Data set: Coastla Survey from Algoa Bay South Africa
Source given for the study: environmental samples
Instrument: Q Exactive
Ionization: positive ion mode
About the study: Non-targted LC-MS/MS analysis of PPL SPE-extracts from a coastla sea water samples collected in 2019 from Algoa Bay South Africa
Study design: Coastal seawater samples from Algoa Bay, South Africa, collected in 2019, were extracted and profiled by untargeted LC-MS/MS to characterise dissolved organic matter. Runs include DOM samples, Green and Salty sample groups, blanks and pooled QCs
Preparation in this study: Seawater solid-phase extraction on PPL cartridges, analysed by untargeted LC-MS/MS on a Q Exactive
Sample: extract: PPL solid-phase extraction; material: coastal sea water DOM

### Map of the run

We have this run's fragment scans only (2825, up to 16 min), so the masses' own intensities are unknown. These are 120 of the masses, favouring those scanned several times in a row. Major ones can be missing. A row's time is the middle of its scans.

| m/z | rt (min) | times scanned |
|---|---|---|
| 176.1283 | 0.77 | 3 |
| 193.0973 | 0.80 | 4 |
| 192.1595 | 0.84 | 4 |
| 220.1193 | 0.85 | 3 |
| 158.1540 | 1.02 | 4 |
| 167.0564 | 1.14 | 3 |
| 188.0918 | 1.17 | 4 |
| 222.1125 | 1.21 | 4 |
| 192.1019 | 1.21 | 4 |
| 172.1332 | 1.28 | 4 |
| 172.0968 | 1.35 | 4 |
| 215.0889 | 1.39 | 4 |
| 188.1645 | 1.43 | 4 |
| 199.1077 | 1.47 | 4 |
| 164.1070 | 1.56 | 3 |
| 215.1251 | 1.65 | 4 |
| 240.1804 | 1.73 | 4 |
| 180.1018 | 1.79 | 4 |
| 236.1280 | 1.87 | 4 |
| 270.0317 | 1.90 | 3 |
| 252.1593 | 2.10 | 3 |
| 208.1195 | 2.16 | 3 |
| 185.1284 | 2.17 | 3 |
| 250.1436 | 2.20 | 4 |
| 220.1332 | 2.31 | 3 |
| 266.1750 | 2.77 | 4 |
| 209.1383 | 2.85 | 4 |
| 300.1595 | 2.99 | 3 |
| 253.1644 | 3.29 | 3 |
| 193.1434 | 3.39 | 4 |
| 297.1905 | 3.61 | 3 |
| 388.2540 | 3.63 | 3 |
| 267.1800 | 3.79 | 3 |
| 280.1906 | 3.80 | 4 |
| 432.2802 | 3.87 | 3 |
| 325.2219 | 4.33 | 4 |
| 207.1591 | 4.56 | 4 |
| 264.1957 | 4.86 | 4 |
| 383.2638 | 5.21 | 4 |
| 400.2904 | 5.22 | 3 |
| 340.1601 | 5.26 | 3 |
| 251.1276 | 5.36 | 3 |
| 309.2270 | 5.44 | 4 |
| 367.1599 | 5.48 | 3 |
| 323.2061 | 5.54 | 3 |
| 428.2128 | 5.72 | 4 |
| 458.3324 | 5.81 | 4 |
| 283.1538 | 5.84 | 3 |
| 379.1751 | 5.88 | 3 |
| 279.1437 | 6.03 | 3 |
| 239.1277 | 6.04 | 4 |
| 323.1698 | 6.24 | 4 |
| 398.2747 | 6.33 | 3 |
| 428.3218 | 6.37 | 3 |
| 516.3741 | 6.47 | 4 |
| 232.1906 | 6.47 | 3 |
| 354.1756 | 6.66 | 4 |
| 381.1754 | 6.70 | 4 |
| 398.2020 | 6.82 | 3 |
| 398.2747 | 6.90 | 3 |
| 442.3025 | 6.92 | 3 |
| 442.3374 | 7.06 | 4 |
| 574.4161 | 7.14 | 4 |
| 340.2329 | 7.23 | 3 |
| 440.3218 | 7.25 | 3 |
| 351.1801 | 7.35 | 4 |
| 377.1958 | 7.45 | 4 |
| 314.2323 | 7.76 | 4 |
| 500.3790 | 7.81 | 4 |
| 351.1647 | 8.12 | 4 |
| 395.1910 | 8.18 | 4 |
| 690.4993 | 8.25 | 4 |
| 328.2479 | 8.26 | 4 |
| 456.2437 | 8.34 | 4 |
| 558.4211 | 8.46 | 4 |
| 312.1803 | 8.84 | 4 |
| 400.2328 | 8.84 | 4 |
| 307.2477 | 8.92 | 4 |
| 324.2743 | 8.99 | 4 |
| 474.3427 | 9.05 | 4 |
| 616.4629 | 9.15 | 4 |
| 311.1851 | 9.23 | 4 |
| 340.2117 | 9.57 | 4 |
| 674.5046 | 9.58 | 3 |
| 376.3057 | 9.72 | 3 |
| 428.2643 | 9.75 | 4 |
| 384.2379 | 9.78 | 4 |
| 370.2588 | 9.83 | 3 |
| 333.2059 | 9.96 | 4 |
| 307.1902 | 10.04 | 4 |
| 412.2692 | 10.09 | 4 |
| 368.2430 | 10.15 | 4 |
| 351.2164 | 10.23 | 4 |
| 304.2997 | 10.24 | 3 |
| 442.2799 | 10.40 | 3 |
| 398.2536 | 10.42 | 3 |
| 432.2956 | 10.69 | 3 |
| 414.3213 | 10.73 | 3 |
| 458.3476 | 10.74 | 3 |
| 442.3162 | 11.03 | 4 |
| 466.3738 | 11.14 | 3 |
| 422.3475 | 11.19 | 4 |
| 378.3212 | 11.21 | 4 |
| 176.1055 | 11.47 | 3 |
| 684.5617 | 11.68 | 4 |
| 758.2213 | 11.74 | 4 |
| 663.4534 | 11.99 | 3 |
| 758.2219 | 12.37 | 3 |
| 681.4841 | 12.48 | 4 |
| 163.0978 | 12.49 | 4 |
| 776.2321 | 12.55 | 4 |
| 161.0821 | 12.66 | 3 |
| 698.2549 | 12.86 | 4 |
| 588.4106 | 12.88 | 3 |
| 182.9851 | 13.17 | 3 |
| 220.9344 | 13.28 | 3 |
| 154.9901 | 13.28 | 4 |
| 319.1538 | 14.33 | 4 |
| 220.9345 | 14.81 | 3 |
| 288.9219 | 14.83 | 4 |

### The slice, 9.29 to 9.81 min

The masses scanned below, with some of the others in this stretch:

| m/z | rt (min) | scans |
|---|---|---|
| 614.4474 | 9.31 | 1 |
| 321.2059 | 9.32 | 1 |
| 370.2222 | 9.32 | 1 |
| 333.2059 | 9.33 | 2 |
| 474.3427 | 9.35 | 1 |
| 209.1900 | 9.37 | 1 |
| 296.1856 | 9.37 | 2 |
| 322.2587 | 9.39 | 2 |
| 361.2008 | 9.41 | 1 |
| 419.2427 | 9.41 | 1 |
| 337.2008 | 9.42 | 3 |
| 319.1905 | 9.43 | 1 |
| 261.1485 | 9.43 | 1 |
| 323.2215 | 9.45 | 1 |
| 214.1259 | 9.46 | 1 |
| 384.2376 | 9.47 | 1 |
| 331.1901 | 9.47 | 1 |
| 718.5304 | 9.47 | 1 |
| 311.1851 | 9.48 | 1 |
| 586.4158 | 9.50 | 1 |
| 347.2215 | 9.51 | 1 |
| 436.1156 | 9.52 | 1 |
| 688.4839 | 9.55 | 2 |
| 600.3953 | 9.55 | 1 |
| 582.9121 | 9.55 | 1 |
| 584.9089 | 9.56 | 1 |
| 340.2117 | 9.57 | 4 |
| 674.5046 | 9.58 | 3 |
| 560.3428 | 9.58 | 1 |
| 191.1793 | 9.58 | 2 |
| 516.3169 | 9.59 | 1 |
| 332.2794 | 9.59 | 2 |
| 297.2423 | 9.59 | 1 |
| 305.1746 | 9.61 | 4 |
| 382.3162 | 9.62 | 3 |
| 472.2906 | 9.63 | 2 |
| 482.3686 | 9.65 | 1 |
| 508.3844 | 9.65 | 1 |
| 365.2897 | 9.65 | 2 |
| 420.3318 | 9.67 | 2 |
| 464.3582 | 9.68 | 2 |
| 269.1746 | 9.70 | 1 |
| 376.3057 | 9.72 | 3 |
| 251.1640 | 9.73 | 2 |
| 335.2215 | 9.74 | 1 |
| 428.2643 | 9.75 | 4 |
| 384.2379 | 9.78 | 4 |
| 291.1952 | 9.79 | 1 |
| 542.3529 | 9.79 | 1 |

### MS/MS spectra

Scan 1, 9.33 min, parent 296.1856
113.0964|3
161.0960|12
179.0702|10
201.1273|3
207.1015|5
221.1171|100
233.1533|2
C16H26NO4+; most likely C16H22O4 as [M+NH4]+. No structure assigned. Estimated probability 0.97. Class: Benzene and substituted derivatives.
Peak formulas, by exact mass:
- 221.1171 = C13H17O3+
- 207.1015 = C12H15O3+
- 179.0702 = C10H11O3+
- 161.0960 = C11H13O+

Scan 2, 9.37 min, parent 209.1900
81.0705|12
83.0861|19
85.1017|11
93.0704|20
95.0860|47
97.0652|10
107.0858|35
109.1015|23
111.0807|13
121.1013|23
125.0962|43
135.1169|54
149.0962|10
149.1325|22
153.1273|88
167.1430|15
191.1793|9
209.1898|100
Ion formula C14H25O+; adduct and structure open. Estimated probability 1.00.
Peak formulas, by exact mass:
- 209.1898 = C14H25O+ precursor
- 191.1793 = C14H23+
- 167.1430 = C11H19O+
- 153.1273 = C10H17O+
- 149.1325 = C11H17+
- 135.1169 = C10H15+
- 125.0962 = C8H13O+
- 111.0807 = C7H11O+
- 109.1015 = C8H13+
- 107.0858 = C8H11+
- 97.0652 = C6H9O+
- 95.0860 = C7H11+
- 93.0704 = C7H9+
- 85.1017 = C6H13+
- 83.0861 = C6H11+
- 81.0705 = C6H9+

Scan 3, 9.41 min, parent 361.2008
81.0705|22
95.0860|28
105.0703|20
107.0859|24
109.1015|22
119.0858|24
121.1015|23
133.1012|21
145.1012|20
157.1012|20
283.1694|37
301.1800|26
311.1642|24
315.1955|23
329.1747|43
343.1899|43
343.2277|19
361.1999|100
Ion formula C21H29O5+; adduct and structure open. Estimated probability 1.00.
Peak formulas, by exact mass:
- 361.1999 = C21H29O5+ precursor
- 343.1899 = C21H27O4+
- 329.1747 = C20H25O4+
- 315.1955 = C20H27O3+
- 311.1642 = C20H23O3+
- 301.1800 = C19H25O3+
- 283.1694 = C19H23O2+
- 157.1012 = C12H13+
- 145.1012 = C11H13+
- 119.0858 = C9H11+
- 109.1015 = C8H13+
- 107.0859 = C8H11+
- 105.0703 = C8H9+
- 95.0860 = C7H11+
- 81.0705 = C6H9+

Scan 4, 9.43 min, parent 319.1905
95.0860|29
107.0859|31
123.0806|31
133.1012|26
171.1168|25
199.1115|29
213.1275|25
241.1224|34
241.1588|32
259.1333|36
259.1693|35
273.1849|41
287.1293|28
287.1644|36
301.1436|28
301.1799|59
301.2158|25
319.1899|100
Ion formula C19H27O4+; adduct and structure open. Estimated probability 1.00.
Peak formulas, by exact mass:
- 319.1899 = C19H27O4+ precursor
- 301.1799 = C19H25O3+
- 287.1644 = C18H23O3+
- 273.1849 = C18H25O2+
- 259.1693 = C17H23O2+
- 259.1333 = C16H19O3+
- 241.1588 = C17H21O+
- 241.1224 = C16H17O2+
- 213.1275 = C15H17O+
- 199.1115 = C14H15O+
- 171.1168 = C13H15+
- 123.0806 = C8H11O+
- 107.0859 = C8H11+
- 95.0860 = C7H11+

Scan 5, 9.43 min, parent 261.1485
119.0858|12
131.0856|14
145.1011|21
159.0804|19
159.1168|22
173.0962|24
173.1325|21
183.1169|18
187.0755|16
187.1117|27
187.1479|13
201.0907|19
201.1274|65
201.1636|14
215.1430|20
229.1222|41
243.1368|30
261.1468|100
Mass differences fit CH4O to 229.1222, CH2O2 to 215.1430, C2H4O2 to 201.1274, C2H2O3 to 187.1479. By mass alone: 173.1325 C13H17+, 159.1168 C12H15+, 145.1011 C11H13+, 131.0856 C10H11+, 119.0858 C9H11+. Formula: undetermined. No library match.

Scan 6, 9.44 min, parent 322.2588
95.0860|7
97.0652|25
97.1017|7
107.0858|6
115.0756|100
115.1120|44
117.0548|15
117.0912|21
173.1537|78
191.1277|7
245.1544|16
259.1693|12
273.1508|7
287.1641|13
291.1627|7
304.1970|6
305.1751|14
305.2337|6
C16H36NO5+; most likely C16H32O5 as [M+NH4]+. No structure assigned. Estimated probability 0.88.
Peak formulas, by exact mass:
- 191.1277 = C9H19O4+
- 173.1537 = C10H21O2+
- 117.0912 = C6H13O2+
- 117.0548 = C5H9O3+
- 115.1120 = C7H15O+
- 115.0756 = C6H11O2+
- 107.0858 = C8H11+
- 97.1017 = C7H13+
- 97.0652 = C6H9O+
- 95.0860 = C7H11+

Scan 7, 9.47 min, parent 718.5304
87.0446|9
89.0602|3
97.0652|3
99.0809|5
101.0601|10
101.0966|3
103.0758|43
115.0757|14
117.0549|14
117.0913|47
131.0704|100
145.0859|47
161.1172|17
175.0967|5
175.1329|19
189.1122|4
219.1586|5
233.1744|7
C35H76NO13+; most likely C35H72O13 as [M+NH4]+. No structure assigned. Estimated probability 0.84.
Candidates for C35H72O13 [M+NH4]+, with the chance of each:
- CC(O)COC(C)COC(C)COC(C)COC(C)COC(C)COC(C)COC(C)COC(C)COC(C)COC(C)COCCO (in silico): 13%
- CC(CO)OCC(C)OCC(C)OCC(C)OCC(C)OCC(C)OCC(C)OCC(C)OCC(C)OCC(C)OCC(C)OCCO (in silico): 5%
- other: 82%
Peak formulas, by exact mass:
- 233.1744 = C12H25O4+
- 219.1586 = C11H23O4+
- 175.1329 = C9H19O3+
- 175.0967 = C8H15O4+
- 161.1172 = C8H17O3+
- 145.0859 = C7H13O3+
- 131.0704 = C6H11O3+
- 117.0913 = C6H13O2+
- 117.0549 = C5H9O3+
- 115.0757 = C6H11O2+
- 103.0758 = C5H11O2+
- 101.0601 = C5H9O2+
- 99.0809 = C6H11O+
- 87.0446 = C4H7O2+

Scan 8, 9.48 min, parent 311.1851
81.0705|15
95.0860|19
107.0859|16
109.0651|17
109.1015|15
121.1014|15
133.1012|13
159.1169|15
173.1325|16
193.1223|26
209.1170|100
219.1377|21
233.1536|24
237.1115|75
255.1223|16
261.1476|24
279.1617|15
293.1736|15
C17H27O5+; most likely C17H26O5 as [M+H]+. No structure assigned. Estimated probability 0.83.
Peak formulas, by exact mass:
- 255.1223 = C13H19O5+
- 237.1115 = C13H17O4+
- 233.1536 = C15H21O2+
- 219.1377 = C14H19O2+
- 209.1170 = C12H17O3+
- 193.1223 = C12H17O2+
- 173.1325 = C13H17+
- 159.1169 = C12H15+
- 109.1015 = C8H13+
- 109.0651 = C7H9O+
- 107.0859 = C8H11+
- 95.0860 = C7H11+
- 81.0705 = C6H9+

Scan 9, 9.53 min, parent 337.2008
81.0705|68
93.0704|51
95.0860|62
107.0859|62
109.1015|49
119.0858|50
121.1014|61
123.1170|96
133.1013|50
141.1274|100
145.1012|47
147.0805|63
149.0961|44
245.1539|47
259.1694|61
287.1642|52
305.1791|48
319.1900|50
C19H29O5+; most likely C19H28O5 as [M+H]+. No structure assigned. Estimated probability 0.71.
Candidates for C19H28O5 [M+H]+, with the chance of each:
- miliusane I, COC1CC(=O)C2(CC(=O)OC2C=C(C)CCC=C(C)C)CC1O: 6%
- CC(=O)OC1CC2C(C)(C)CCCC2(C)C2C1=COC2OC(C)=O: 4%
- other: 90%
Peak formulas, by exact mass:
- 319.1900 = C19H27O4+
- 287.1642 = C18H23O3+
- 259.1694 = C17H23O2+
- 245.1539 = C16H21O2+
- 149.0961 = C10H13O+
- 147.0805 = C10H11O+
- 145.1012 = C11H13+
- 141.1274 = C9H17O+
- 123.1170 = C9H15+
- 119.0858 = C9H11+
- 109.1015 = C8H13+
- 107.0859 = C8H11+
- 95.0860 = C7H11+
- 93.0704 = C7H9+
- 81.0705 = C6H9+

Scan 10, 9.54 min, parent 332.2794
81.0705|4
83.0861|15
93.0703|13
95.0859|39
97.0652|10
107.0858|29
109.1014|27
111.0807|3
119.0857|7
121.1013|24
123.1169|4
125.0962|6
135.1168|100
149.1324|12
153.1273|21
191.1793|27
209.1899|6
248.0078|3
C18H38NO4+; most likely C18H34O4 as [M+NH4]+. No structure assigned. Estimated probability 0.89.
Candidates for C18H34O4 [M+NH4]+, with the chance of each:
- CC(C)CC(C)(C#CC(C)(CC(C)C)OCCO)OCCO: 29%
- other: 71%
Peak formulas, by exact mass:
- 153.1273 = C10H17O+
- 149.1324 = C11H17+
- 135.1168 = C10H15+
- 125.0962 = C8H13O+
- 119.0857 = C9H11+
- 109.1014 = C8H13+
- 107.0858 = C8H11+
- 97.0652 = C6H9O+
- 95.0859 = C7H11+
- 93.0703 = C7H9+
- 83.0861 = C6H11+

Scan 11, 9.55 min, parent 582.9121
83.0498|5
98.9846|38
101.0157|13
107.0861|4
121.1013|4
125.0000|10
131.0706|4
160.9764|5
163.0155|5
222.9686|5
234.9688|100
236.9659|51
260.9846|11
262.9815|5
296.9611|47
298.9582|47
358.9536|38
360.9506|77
Likely inorganic or metal-containing ion. Estimated probability 0.80.

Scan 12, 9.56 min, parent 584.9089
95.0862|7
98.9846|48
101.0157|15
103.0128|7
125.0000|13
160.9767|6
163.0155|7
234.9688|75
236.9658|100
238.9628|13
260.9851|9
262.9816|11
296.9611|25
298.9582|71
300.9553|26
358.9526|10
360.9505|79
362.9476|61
Formula: undetermined. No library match.

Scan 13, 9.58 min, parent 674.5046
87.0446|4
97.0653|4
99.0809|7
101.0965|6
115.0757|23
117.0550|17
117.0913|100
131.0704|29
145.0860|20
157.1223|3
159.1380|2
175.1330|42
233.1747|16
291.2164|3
Tentatively PPG (11), CC(O)COC(C)COC(C)COC(C)COC(C)COC(C)COC(C)COC(C)COC(C)COC(C)COC(C)CO (C33H68O12, [M+NH4]+). Estimated probability 0.69. Class: Organooxygen compounds.
Candidates for C33H68O12 [M+NH4]+, with the chance of each:
- PPG (11), CC(O)COC(C)COC(C)COC(C)COC(C)COC(C)COC(C)COC(C)COC(C)COC(C)COC(C)CO: 69%
- other: 31%
Peak formulas, by exact mass:
- 233.1747 = C12H25O4+
- 175.1330 = C9H19O3+
- 145.0860 = C7H13O3+
- 131.0704 = C6H11O3+
- 117.0913 = C6H13O2+
- 117.0550 = C5H9O3+
- 115.0757 = C6H11O2+
- 101.0965 = C6H13O+
- 99.0809 = C6H11O+
- 87.0446 = C4H7O2+

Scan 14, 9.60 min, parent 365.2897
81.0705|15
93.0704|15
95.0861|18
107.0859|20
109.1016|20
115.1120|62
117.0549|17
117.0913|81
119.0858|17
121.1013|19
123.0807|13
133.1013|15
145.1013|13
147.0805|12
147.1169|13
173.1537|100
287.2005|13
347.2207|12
C19H41O6+; most likely C19H40O6 as [M+H]+. No structure assigned. Estimated probability 0.88.
Peak formulas, by exact mass:
- 173.1537 = C10H21O2+
- 147.1169 = C11H15+
- 147.0805 = C10H11O+
- 145.1013 = C11H13+
- 123.0807 = C8H11O+
- 119.0858 = C9H11+
- 117.0913 = C6H13O2+
- 117.0549 = C5H9O3+
- 115.1120 = C7H15O+
- 109.1016 = C8H13+
- 107.0859 = C8H11+
- 95.0861 = C7H11+
- 93.0704 = C7H9+
- 81.0705 = C6H9+

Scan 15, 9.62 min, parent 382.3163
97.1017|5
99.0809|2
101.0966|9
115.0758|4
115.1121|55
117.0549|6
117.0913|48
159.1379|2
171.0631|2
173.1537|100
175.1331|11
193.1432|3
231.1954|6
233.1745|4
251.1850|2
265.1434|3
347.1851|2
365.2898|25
Appears at about the same time as scan 14, and the two masses fit one molecule, C19H40O6, as [M+H]+ there and [M+NH4]+ here. That would make the ion C19H44NO6+.
Candidates for C19H40O6 [M+NH4]+, with the chance of each:
- 5,8,11,14-tetramethyl-4,7,10,13,16-pentaoxaicosan-2-ol, CCCCOCC(C)OCC(C)OCC(C)OCC(C)OCC(C)O: 47%
- CCCCOC(C)COC(C)COC(C)COC(C)COC(C)CO: 11%
- CC(C)COC(C)COC(C)COC(C)COC(C)COC(C)CO: 9%
- other: 33%
Peak formulas, by exact mass:
- 365.2898 = C19H41O6+
- 175.1331 = C9H19O3+
- 173.1537 = C10H21O2+
- 117.0913 = C6H13O2+
- 117.0549 = C5H9O3+
- 115.1121 = C7H15O+
- 101.0966 = C6H13O+
- 97.1017 = C7H13+

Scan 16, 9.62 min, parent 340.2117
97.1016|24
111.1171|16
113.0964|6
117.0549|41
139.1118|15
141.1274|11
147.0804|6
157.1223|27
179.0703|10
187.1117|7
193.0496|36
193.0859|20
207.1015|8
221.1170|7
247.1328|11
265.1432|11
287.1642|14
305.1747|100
Ion formula C18H30NO5+; adduct and structure open. Estimated probability 0.98.
Peak formulas, by exact mass:
- 305.1747 = C18H25O4+
- 287.1642 = C18H23O3+
- 265.1432 = C15H21O4+
- 247.1328 = C15H19O3+
- 221.1170 = C13H17O3+
- 207.1015 = C12H15O3+
- 193.0859 = C11H13O3+
- 187.1117 = C13H15O+
- 179.0703 = C10H11O3+
- 157.1223 = C9H17O2+
- 147.0804 = C10H11O+
- 141.1274 = C9H17O+
- 139.1118 = C9H15O+
- 117.0549 = C5H9O3+
- 113.0964 = C7H13O+
- 111.1171 = C8H15+
- 97.1016 = C7H13+

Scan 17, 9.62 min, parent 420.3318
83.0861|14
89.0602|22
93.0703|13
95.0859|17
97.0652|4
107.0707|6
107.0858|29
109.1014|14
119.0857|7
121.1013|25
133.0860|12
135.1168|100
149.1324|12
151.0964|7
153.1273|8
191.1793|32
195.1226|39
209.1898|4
C22H46NO6+; most likely C22H42O6 as [M+NH4]+. No structure assigned. Estimated probability 0.91.
Peak formulas, by exact mass:
- 209.1898 = C14H25O+
- 195.1226 = C8H19O5+
- 191.1793 = C14H23+
- 153.1273 = C10H17O+
- 151.0964 = C6H15O4+
- 149.1324 = C11H17+
- 135.1168 = C10H15+
- 119.0857 = C9H11+
- 109.1014 = C8H13+
- 107.0858 = C8H11+
- 107.0707 = C4H11O3+
- 97.0652 = C6H9O+
- 95.0859 = C7H11+
- 93.0703 = C7H9+
- 83.0861 = C6H11+

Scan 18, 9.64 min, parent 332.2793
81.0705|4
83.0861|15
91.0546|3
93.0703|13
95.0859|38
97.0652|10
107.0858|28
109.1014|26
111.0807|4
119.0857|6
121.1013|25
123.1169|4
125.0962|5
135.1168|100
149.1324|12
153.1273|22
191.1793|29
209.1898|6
C18H38NO4+; most likely C18H34O4 as [M+NH4]+. No structure assigned. Estimated probability 0.89.
Candidates for C18H34O4 [M+NH4]+, with the chance of each:
- CC(C)CC(C)(C#CC(C)(CC(C)C)OCCO)OCCO: 29%
- other: 71%
Peak formulas, by exact mass:
- 153.1273 = C10H17O+
- 149.1324 = C11H17+
- 135.1168 = C10H15+
- 125.0962 = C8H13O+
- 119.0857 = C9H11+
- 109.1014 = C8H13+
- 107.0858 = C8H11+
- 97.0652 = C6H9O+
- 95.0859 = C7H11+
- 93.0703 = C7H9+
- 83.0861 = C6H11+

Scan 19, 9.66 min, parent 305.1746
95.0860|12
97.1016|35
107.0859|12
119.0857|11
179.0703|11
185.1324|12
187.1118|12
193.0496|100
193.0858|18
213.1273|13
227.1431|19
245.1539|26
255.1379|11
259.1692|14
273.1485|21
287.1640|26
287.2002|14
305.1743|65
Ion formula C18H25O4+; adduct and structure open. Estimated probability 0.99.
Peak formulas, by exact mass:
- 305.1743 = C18H25O4+ precursor
- 287.1640 = C18H23O3+
- 273.1485 = C17H21O3+
- 259.1692 = C17H23O2+
- 255.1379 = C17H19O2+
- 245.1539 = C16H21O2+
- 227.1431 = C16H19O+
- 213.1273 = C15H17O+
- 193.0858 = C11H13O3+
- 193.0496 = C10H9O4+
- 187.1118 = C13H15O+
- 185.1324 = C14H17+
- 179.0703 = C10H11O3+
- 119.0857 = C9H11+
- 107.0859 = C8H11+
- 97.1016 = C7H13+
- 95.0860 = C7H11+

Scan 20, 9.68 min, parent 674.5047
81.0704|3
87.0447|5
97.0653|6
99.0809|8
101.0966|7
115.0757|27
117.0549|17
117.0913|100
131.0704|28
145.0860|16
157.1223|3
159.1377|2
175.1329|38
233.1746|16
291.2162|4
Tentatively PPG (11), CC(O)COC(C)COC(C)COC(C)COC(C)COC(C)COC(C)COC(C)COC(C)COC(C)COC(C)CO (C33H68O12, [M+NH4]+). Estimated probability 0.69. Class: Organooxygen compounds.
Candidates for C33H68O12 [M+NH4]+, with the chance of each:
- PPG (11), CC(O)COC(C)COC(C)COC(C)COC(C)COC(C)COC(C)COC(C)COC(C)COC(C)COC(C)CO: 69%
- other: 31%
Peak formulas, by exact mass:
- 291.2162 = C15H31O5+
- 233.1746 = C12H25O4+
- 175.1329 = C9H19O3+
- 145.0860 = C7H13O3+
- 131.0704 = C6H11O3+
- 117.0913 = C6H13O2+
- 117.0549 = C5H9O3+
- 115.0757 = C6H11O2+
- 101.0966 = C6H13O+
- 99.0809 = C6H11O+
- 97.0653 = C6H9O+
- 87.0447 = C4H7O2+

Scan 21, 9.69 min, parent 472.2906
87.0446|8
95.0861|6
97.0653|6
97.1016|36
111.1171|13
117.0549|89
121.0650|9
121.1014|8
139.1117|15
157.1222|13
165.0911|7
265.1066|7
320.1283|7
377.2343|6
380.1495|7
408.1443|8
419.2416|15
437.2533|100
C24H42NO8+; most likely C24H38O8 as [M+NH4]+. No structure assigned. Estimated probability 0.95.
Peak formulas, by exact mass:
- 437.2533 = C24H37O7+
- 165.0911 = C10H13O2+
- 157.1222 = C9H17O2+
- 139.1117 = C9H15O+
- 121.0650 = C8H9O+
- 117.0549 = C5H9O3+
- 111.1171 = C8H15+
- 97.1016 = C7H13+
- 97.0653 = C6H9O+
- 95.0861 = C7H11+
- 87.0446 = C4H7O2+

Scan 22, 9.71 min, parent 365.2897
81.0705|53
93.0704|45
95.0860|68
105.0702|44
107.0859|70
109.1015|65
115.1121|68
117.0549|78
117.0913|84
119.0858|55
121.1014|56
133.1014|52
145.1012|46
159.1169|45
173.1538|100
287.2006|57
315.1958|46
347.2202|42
C19H41O6+; most likely C19H40O6 as [M+H]+. No structure assigned. Estimated probability 0.86.
Peak formulas, by exact mass:
- 173.1538 = C10H21O2+
- 159.1169 = C12H15+
- 145.1012 = C11H13+
- 119.0858 = C9H11+
- 117.0913 = C6H13O2+
- 117.0549 = C5H9O3+
- 115.1121 = C7H15O+
- 109.1015 = C8H13+
- 107.0859 = C8H11+
- 105.0702 = C8H9+
- 95.0860 = C7H11+
- 93.0704 = C7H9+
- 81.0705 = C6H9+

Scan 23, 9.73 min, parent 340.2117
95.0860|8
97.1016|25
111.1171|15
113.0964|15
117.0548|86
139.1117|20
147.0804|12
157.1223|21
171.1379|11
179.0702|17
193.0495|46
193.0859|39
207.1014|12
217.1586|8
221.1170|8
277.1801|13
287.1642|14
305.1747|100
Ion formula C18H30NO5+; adduct and structure open. Estimated probability 0.98.
Peak formulas, by exact mass:
- 305.1747 = C18H25O4+
- 287.1642 = C18H23O3+
- 277.1801 = C17H25O3+
- 221.1170 = C13H17O3+
- 217.1586 = C15H21O+
- 207.1014 = C12H15O3+
- 193.0859 = C11H13O3+
- 179.0702 = C10H11O3+
- 171.1379 = C10H19O2+
- 157.1223 = C9H17O2+
- 147.0804 = C10H11O+
- 139.1117 = C9H15O+
- 117.0548 = C5H9O3+
- 113.0964 = C7H13O+
- 111.1171 = C8H15+
- 97.1016 = C7H13+
- 95.0860 = C7H11+

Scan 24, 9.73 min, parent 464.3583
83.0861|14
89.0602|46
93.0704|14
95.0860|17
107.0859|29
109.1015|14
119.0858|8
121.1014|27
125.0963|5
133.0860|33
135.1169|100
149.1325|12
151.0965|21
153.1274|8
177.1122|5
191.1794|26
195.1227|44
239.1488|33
C24H50NO7+; most likely C24H46O7 as [M+NH4]+. No structure assigned. Estimated probability 0.86.
Peak formulas, by exact mass:
- 239.1488 = C10H23O6+
- 195.1227 = C8H19O5+
- 191.1794 = C14H23+
- 153.1274 = C10H17O+
- 151.0965 = C6H15O4+
- 149.1325 = C11H17+
- 135.1169 = C10H15+
- 125.0963 = C8H13O+
- 119.0858 = C9H11+
- 109.1015 = C8H13+
- 107.0859 = C8H11+
- 95.0860 = C7H11+
- 93.0704 = C7H9+
- 83.0861 = C6H11+

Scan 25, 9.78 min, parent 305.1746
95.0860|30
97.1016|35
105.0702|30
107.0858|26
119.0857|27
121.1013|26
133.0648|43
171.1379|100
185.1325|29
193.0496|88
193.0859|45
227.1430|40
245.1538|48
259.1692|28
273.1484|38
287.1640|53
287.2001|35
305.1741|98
Ion formula C18H25O4+; adduct and structure open. Estimated probability 0.99.
Peak formulas, by exact mass:
- 305.1741 = C18H25O4+ precursor
- 287.1640 = C18H23O3+
- 273.1484 = C17H21O3+
- 259.1692 = C17H23O2+
- 245.1538 = C16H21O2+
- 227.1430 = C16H19O+
- 193.0859 = C11H13O3+
- 193.0496 = C10H9O4+
- 185.1325 = C14H17+
- 171.1379 = C10H19O2+
- 133.0648 = C9H9O+
- 119.0857 = C9H11+
- 107.0858 = C8H11+
- 105.0702 = C8H9+
- 97.1016 = C7H13+
- 95.0860 = C7H11+

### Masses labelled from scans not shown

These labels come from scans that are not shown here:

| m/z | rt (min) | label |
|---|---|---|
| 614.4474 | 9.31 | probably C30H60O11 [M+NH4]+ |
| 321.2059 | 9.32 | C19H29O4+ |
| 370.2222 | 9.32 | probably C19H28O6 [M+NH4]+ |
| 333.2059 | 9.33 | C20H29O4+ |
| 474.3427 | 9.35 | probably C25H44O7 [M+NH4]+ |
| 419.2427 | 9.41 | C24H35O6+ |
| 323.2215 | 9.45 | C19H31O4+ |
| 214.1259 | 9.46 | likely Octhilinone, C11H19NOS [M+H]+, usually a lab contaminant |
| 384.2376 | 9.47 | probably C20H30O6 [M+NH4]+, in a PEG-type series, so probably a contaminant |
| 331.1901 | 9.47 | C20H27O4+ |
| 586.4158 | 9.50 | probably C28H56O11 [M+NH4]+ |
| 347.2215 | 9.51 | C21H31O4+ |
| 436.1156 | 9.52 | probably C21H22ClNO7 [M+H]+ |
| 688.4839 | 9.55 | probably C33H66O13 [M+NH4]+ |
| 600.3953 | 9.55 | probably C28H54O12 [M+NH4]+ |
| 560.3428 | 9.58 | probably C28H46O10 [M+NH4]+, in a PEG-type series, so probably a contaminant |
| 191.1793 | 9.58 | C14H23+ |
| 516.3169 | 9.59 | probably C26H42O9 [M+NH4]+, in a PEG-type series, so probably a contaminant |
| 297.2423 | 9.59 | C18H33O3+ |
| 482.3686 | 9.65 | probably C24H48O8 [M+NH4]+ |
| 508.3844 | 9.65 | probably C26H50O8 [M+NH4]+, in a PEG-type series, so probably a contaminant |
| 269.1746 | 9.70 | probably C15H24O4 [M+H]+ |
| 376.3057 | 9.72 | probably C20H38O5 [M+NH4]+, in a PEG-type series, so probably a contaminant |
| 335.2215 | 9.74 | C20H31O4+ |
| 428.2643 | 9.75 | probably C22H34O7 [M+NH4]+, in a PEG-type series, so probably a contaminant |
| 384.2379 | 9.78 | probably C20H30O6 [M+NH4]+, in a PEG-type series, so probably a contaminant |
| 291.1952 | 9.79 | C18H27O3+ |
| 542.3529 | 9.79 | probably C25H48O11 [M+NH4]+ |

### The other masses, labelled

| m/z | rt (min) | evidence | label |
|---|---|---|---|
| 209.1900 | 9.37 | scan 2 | C14H25O+ |
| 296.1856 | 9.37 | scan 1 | probably C16H22O4 [M+NH4]+, in a PEG-type series, so probably a contaminant |
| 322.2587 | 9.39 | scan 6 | probably C16H32O5 [M+NH4]+ |
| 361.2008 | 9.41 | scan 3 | C21H29O5+ |
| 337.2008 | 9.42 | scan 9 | probably C19H28O5 [M+H]+ |
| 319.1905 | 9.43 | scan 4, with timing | probably [M+H-H2O]+ of the molecule that gives 337.2008 (C19H28O5) |
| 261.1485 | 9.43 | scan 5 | not assigned |
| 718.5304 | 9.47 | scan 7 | probably C35H72O13 [M+NH4]+ |
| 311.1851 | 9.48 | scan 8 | probably C17H26O5 [M+H]+ |
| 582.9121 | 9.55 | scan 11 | probably an inorganic or metal-containing ion |
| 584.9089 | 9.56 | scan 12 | not assigned |
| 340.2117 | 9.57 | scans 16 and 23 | C18H30NO5+, in a PEG-type series, so probably a contaminant |
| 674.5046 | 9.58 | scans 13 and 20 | tentatively PPG (11), C33H68O12 [M+NH4]+, usually a lab contaminant |
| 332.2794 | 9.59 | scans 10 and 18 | probably C18H34O4 [M+NH4]+, in a PEG-type series, so probably a contaminant |
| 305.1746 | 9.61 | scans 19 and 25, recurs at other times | C18H25O4+ (perhaps background, or a peak's tail) |
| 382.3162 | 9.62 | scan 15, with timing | probably [M+NH4]+ of the molecule that gives 365.2897 (C19H40O6) |
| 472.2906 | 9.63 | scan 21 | probably C24H38O8 [M+NH4]+, in a PEG-type series, so probably a contaminant |
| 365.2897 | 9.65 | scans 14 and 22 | probably C19H40O6 [M+H]+ |
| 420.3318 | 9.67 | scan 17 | probably C22H42O6 [M+NH4]+, in a PEG-type series, so probably a contaminant |
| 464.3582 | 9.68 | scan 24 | probably C24H46O7 [M+NH4]+, in a PEG-type series, so probably a contaminant |
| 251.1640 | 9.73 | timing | probably [M+H-H2O]+ of the molecule that gives 269.1746 (C15H24O4) |

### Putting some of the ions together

- At 9.42 min, 2 masses probably come from one molecule, C19H28O5: 337.2008 [M+H]+ and 319.1905 [M+H-H2O]+.
- At 9.65 min, 2 masses probably come from one molecule, C19H40O6: 365.2897 [M+H]+ and 382.3162 [M+NH4]+.
- At 9.70 min, 2 masses probably come from one molecule, C15H24O4: 269.1746 [M+H]+ and 251.1640 [M+H-H2O]+.